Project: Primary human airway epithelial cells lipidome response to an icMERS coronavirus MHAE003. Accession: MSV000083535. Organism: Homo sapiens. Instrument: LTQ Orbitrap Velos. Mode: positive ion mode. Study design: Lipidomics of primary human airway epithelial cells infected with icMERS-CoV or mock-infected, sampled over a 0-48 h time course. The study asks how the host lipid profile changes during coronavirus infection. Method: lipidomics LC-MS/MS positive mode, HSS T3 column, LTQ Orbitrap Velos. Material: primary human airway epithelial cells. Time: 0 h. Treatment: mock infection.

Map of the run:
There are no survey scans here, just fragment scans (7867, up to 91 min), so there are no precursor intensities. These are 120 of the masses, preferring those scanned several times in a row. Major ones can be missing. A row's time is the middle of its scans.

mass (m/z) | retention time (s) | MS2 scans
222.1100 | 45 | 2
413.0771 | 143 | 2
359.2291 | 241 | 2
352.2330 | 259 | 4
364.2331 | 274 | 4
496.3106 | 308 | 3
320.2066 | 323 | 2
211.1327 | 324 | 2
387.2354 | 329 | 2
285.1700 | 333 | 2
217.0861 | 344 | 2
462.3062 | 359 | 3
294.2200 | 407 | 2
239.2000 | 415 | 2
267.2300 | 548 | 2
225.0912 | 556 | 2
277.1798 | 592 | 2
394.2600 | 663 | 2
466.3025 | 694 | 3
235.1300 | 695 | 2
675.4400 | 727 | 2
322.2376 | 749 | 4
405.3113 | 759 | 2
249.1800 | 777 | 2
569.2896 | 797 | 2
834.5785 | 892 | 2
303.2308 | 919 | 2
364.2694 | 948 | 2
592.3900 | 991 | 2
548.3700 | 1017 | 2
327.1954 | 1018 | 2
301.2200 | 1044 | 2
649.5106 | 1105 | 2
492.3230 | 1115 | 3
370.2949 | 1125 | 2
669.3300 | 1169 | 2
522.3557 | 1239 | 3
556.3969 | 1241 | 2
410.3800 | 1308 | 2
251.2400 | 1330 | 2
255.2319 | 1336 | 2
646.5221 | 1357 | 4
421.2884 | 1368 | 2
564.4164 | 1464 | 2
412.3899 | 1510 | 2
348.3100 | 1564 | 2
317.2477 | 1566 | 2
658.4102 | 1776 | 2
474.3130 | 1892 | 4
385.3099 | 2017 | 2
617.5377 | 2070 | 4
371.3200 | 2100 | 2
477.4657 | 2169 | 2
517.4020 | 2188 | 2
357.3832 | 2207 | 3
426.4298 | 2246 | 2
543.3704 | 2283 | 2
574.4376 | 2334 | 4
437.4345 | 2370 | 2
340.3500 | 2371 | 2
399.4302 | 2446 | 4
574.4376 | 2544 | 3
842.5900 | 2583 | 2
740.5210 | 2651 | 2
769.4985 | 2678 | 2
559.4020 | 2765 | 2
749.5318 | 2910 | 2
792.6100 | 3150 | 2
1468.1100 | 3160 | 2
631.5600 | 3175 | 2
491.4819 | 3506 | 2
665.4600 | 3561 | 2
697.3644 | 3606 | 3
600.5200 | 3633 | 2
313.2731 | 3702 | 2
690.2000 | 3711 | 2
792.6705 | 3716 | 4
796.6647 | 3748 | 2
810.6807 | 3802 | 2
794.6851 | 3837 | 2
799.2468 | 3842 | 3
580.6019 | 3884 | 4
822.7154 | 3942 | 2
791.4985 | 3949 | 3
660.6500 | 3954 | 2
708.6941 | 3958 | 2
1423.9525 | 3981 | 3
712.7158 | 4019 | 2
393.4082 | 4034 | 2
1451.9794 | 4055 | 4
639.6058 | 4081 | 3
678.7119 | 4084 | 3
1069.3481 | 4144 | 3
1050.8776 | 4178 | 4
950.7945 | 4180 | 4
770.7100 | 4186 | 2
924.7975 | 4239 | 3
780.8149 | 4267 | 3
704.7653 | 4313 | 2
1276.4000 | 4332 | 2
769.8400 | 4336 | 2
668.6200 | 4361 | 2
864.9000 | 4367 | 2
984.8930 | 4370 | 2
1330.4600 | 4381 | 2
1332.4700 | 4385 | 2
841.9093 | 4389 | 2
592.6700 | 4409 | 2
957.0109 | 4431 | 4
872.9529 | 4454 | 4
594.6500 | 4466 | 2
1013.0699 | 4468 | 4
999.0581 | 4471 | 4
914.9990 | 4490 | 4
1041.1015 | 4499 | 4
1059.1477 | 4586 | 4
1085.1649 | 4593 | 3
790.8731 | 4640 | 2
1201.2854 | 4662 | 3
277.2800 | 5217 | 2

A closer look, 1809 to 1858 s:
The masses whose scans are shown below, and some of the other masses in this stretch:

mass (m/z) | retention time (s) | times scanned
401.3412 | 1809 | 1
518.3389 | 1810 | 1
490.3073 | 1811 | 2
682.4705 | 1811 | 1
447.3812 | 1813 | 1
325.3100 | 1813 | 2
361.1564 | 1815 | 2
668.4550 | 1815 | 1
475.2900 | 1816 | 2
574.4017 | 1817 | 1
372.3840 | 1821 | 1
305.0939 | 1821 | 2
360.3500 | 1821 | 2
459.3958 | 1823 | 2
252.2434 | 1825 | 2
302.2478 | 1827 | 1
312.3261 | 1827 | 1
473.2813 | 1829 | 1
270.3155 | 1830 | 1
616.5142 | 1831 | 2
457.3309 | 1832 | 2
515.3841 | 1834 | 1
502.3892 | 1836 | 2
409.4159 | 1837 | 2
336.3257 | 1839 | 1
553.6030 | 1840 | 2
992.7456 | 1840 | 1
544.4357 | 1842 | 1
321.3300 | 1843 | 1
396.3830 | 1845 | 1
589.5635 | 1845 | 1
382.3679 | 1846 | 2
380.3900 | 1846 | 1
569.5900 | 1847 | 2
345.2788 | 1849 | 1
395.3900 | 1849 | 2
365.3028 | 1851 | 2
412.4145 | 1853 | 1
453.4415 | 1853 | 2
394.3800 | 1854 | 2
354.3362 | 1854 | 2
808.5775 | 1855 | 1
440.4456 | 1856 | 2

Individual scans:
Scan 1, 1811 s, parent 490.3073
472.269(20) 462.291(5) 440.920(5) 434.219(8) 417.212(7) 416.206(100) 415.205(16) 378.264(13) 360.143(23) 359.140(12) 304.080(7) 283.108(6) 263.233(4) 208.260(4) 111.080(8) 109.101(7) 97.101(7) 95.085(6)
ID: Best ion formula, uncertain: C28H45NO4P+. Another ion of the same compound would help confirm this. Much of the strong signal is not assigned to this ion.

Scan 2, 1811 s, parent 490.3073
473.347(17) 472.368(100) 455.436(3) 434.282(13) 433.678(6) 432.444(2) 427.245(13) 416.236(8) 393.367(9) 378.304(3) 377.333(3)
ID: Best ion formula, uncertain: C28H45NO4P+. Another ion of the same compound would help confirm this. Much of the strong signal is not assigned to this ion.

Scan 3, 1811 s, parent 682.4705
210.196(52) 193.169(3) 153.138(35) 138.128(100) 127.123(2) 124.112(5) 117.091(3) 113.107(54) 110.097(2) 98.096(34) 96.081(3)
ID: By mass alone: 153.138 C9H17N2+, 138.128 C9H16N+, 124.112 C8H14N+, 113.107 C6H13N2+, 98.096 C6H12N+.

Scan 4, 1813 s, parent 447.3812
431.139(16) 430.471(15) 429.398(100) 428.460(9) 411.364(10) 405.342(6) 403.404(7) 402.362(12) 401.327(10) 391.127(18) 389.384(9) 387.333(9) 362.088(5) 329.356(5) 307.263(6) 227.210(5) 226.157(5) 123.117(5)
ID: Neutral losses: CH3NO to 402.362. By mass alone: 123.117 C9H15+.

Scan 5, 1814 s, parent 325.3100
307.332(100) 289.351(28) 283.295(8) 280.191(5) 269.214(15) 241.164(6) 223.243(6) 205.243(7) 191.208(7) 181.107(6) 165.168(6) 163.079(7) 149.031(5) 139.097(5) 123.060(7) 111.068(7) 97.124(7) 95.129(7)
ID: Composition C21H41O2+; not identified further. This scan alone may not settle the call. Much of the strong signal is not assigned to this ion.

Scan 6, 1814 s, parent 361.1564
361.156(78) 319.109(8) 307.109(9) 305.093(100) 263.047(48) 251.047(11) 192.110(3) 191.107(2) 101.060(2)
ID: Candidate ion formulas, none certain: C20H26O4P+ 0.56; C21H26ClO3+ 0.08. The first would be C20H25O4P as [M+H]+. If C20H26O4P+: fragment formulas: 319.109 C17H20O4P+, 307.109 C16H20O4P+, 305.093 C16H18O4P+, 263.047 C13H12O4P+, 251.047 C12H12O4P+. Neutral losses: C4H8 to 305.093.

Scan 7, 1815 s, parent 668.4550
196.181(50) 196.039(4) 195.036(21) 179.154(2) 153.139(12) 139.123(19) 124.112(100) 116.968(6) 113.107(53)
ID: By mass alone: 153.139 C9H17N2+, 139.123 C8H15N2+, 124.112 C8H14N+, 113.107 C6H13N2+.

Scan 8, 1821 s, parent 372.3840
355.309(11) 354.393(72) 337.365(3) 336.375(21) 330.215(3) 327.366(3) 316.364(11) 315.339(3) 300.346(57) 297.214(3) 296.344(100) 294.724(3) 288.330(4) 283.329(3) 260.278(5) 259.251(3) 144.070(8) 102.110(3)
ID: Composition C23H50NO2+; not identified further. This scan alone may not settle the call.

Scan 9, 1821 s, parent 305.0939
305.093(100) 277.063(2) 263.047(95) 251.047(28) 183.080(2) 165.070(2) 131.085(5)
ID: Candidate ion formulas, none certain: C16H18O4P+ 0.61; C17H18ClO3+ 0.16. The first would be C16H17O4P as [M+H]+. If C16H18O4P+: peaks explained: 263.047 C13H12O4P+, 251.047 C12H12O4P+, 131.085 C10H11+. Neutral losses: C3H6 to 263.047.

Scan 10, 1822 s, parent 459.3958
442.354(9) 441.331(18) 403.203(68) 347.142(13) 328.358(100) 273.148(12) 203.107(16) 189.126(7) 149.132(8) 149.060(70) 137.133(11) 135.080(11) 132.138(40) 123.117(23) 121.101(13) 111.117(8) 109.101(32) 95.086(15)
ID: By mass alone: 149.132 C11H17+, 137.133 C10H17+, 132.138 C7H18NO+, 123.117 C9H15+, 121.101 C9H13+, 111.117 C8H15+, 109.101 C8H13+, 95.086 C7H11+.

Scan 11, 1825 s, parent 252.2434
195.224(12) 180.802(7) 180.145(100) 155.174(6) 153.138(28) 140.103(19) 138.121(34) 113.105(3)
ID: Composition C15H30N3+; not identified further. This scan alone may not settle the call. Much of the strong signal is not assigned to this ion.

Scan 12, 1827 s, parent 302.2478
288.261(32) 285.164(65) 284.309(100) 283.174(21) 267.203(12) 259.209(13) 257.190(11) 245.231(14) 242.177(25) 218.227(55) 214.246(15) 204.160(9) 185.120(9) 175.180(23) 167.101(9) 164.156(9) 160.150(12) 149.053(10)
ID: Best ion formula, uncertain: C20H32NO+. Much of the strong signal is not assigned to this ion.

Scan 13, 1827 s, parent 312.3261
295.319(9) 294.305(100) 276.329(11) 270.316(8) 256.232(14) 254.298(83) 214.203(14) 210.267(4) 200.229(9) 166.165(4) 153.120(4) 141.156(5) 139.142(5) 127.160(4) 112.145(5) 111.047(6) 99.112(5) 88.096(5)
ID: Best ion formula, uncertain: C20H42NO+.

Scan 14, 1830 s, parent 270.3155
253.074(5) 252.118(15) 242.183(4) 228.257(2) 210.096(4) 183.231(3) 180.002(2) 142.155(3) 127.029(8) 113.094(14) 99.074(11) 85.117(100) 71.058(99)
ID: Composition C18H40N+; not identified further. Much of the strong signal is not assigned to this ion.

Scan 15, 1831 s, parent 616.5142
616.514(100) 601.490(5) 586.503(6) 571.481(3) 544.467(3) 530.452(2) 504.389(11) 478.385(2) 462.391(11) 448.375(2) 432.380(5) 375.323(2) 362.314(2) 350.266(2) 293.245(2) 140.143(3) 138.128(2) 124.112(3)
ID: Neutral losses: CH2O to 586.503. By mass alone: 140.143 C9H18N+, 138.128 C9H16N+, 124.112 C8H14N+.

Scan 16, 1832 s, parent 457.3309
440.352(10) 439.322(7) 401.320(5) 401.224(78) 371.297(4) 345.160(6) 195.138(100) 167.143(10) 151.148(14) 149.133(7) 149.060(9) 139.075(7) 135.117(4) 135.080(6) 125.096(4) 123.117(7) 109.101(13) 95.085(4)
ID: Best ion formula, uncertain: C29H45O4+. This scan alone may not settle the call.
Assigned peaks:
439.322 C29H43O3+ (H2O lost)
371.297 C25H39O2+ (C4H6O2 lost)
195.138 C12H19O2+
167.143 C11H19O+
151.148 C11H19+
149.133 C11H17+
149.060 C9H9O2+
139.075 C8H11O2+
135.080 C9H11O+
125.096 C8H13O+
123.117 C9H15+
109.101 C8H13+
95.085 C7H11+

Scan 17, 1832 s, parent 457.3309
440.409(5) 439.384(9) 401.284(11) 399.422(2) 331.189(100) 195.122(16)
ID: Best ion formula, uncertain: C29H45O4+.
Assigned peaks:
331.189 C20H27O4+ (C9H18 lost)
Candidates for C29H44O4 [M+H]+, with the chance of each:
Calvatianone, COC(=O)CC12OC3=CC(=O)CCC3(C)C1CCC1(C)C(C(C)C=CC(C)C(C)C)CCC12, p=0.11
other, p=0.89

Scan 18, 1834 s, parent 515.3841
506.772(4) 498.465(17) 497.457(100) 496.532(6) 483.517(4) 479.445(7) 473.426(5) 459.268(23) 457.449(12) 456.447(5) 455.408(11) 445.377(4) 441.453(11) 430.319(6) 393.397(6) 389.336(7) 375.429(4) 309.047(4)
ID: Best ion formula, uncertain: C31H51N2O4+. Another ion of the same compound would help confirm this. Much of the strong signal is not assigned to this ion.

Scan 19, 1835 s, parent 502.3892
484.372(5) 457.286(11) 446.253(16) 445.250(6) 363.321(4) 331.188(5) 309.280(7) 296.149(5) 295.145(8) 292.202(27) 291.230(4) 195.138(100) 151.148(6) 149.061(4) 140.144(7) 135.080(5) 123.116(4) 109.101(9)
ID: Candidate ion formulas, none certain: C31H52NO4+ 0.55. If C31H52NO4+: peaks explained: 331.188 C20H27O4+, 309.280 C20H37O2+, 291.230 C19H31O2+, 195.138 C12H19O2+, 151.148 C11H19+, 140.144 C9H18N+, 135.080 C9H11O+, 123.116 C9H15+, 109.101 C8H13+.

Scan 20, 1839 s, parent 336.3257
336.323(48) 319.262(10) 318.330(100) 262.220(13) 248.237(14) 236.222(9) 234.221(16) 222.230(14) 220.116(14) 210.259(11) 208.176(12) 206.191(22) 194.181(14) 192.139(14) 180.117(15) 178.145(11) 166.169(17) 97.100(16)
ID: Composition C22H42NO+; not identified further. This scan alone may not settle the call. Much of the strong signal is not assigned to this ion.

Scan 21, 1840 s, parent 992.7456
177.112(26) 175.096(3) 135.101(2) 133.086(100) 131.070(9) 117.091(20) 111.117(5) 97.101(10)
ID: Ion C50H106NO17+, likely [M+NH4]+ of C50H102O17; structure open.
Assigned peaks:
177.112 C8H17O4+
133.086 C6H13O3+
131.070 C6H11O3+
117.091 C6H13O2+
111.117 C8H15+
97.101 C7H13+
Candidates for C50H102O17 [M+NH4]+, with the chance of each:
CCCCCCCCCCCCCCCCCCOCCOCCOCCOCCOCCOCCOCCOCCOCCOCCOCCOCCOCCOCCOCCOCCO, p=0.50
CC(C)CCCCCCCCCCCCCCCOCCOCCOCCOCCOCCOCCOCCOCCOCCOCCOCCOCCOCCOCCOCCOCCO, p=0.05
other, p=0.45

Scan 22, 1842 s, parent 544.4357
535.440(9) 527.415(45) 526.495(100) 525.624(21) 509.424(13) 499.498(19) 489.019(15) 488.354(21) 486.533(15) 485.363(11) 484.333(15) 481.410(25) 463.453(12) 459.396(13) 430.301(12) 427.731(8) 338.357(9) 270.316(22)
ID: Best ion formula, uncertain: C34H58NO4+. This scan alone may not settle the call.

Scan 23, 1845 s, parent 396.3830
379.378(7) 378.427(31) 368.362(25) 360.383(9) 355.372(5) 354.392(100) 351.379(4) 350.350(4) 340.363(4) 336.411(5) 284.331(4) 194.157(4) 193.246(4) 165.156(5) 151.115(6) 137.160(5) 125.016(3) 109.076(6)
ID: Composition C25H50NO2+; not identified further. This scan alone may not settle the call. Much of the strong signal is not assigned to this ion.

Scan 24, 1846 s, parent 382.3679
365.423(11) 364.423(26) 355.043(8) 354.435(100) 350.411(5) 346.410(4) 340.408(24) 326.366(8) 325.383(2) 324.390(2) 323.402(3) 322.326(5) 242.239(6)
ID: Composition C24H48NO2+; not identified further. This scan alone may not settle the call. Much of the strong signal is not assigned to this ion.

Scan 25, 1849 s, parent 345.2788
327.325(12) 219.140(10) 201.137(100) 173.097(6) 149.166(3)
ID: Composition C23H37O2+; not identified further. This scan alone may not settle the call. Much of the strong signal is not assigned to this ion.

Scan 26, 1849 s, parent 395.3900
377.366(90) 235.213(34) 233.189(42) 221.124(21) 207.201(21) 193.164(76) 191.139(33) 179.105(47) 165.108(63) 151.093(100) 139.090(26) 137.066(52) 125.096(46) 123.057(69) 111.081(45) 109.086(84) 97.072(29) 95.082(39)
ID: Composition C26H51O2+; not identified further. This scan alone may not settle the call. Much of the strong signal is not assigned to this ion.

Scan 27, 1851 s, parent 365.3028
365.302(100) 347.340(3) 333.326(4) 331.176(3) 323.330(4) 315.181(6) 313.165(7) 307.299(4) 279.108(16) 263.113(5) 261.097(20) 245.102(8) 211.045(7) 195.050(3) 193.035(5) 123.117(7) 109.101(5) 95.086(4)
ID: Best ion formula, uncertain: C23H41O3+. This scan alone may not settle the call.

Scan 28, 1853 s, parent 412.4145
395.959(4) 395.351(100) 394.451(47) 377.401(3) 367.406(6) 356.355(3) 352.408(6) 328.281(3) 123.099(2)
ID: Best ion formula, uncertain: C26H54NO2+. This scan alone may not settle the call. Much of the strong signal is not assigned to this ion.

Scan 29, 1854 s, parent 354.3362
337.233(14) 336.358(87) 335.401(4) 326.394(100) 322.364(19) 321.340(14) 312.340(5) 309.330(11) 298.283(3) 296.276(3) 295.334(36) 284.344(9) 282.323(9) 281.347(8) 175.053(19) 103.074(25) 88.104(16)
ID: Best ion formula, uncertain: C22H44NO2+. Much of the strong signal is not assigned to this ion.

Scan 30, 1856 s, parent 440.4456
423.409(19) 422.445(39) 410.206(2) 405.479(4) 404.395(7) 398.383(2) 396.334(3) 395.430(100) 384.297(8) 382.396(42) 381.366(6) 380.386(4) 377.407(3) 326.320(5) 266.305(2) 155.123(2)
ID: Best ion formula, uncertain: C28H58NO2+. This scan alone may not settle the call. Much of the strong signal is not assigned to this ion.

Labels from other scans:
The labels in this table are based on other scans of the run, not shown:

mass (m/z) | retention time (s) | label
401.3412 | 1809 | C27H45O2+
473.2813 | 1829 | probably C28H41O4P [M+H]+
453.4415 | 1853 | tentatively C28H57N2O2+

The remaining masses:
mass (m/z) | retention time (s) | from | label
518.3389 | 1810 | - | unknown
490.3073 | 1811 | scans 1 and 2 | tentatively C28H45NO4P+ (the spectrum may be mixed)
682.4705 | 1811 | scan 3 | unknown
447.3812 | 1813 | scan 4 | unknown
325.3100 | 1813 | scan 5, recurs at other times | probably C21H41O2+ (the spectrum may be mixed) (perhaps background, or a peak's tail)
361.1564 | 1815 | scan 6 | unknown
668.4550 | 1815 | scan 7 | unknown
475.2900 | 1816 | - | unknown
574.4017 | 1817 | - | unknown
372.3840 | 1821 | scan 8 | probably C23H50NO2+
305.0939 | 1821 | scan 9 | unknown
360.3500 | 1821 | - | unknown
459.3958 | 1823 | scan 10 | unknown
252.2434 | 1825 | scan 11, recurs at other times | probably C15H30N3+ (the spectrum may be mixed) (perhaps background, or a peak's tail)
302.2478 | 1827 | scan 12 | tentatively C20H32NO+ (the spectrum may be mixed)
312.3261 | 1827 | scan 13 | tentatively C20H42NO+
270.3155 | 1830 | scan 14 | probably C18H40N+ (the spectrum may be mixed)
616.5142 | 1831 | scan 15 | unknown
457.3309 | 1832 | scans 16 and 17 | tentatively C29H45O4+
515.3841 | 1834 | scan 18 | tentatively C31H51N2O4+ (the spectrum may be mixed)
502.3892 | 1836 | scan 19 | unknown
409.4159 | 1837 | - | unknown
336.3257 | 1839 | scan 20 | probably C22H42NO+ (the spectrum may be mixed)
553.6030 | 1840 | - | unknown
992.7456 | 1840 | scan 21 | probably C50H102O17 [M+NH4]+
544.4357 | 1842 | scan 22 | tentatively C34H58NO4+
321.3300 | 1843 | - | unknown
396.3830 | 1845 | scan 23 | probably C25H50NO2+ (the spectrum may be mixed)
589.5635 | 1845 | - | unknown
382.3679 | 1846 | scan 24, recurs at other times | probably C24H48NO2+ (the spectrum may be mixed) (perhaps background, or a peak's tail)
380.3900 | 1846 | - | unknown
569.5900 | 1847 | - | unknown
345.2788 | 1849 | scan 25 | probably C23H37O2+ (the spectrum may be mixed)
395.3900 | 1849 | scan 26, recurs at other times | probably C26H51O2+ (the spectrum may be mixed) (perhaps background, or a peak's tail)
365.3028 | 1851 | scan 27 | tentatively C23H41O3+
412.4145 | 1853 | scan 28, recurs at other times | tentatively C26H54NO2+ (the spectrum may be mixed) (perhaps background, or a peak's tail)
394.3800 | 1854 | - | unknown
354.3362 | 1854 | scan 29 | tentatively C22H44NO2+ (the spectrum may be mixed)
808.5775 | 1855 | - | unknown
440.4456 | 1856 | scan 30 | tentatively C28H58NO2+ (the spectrum may be mixed)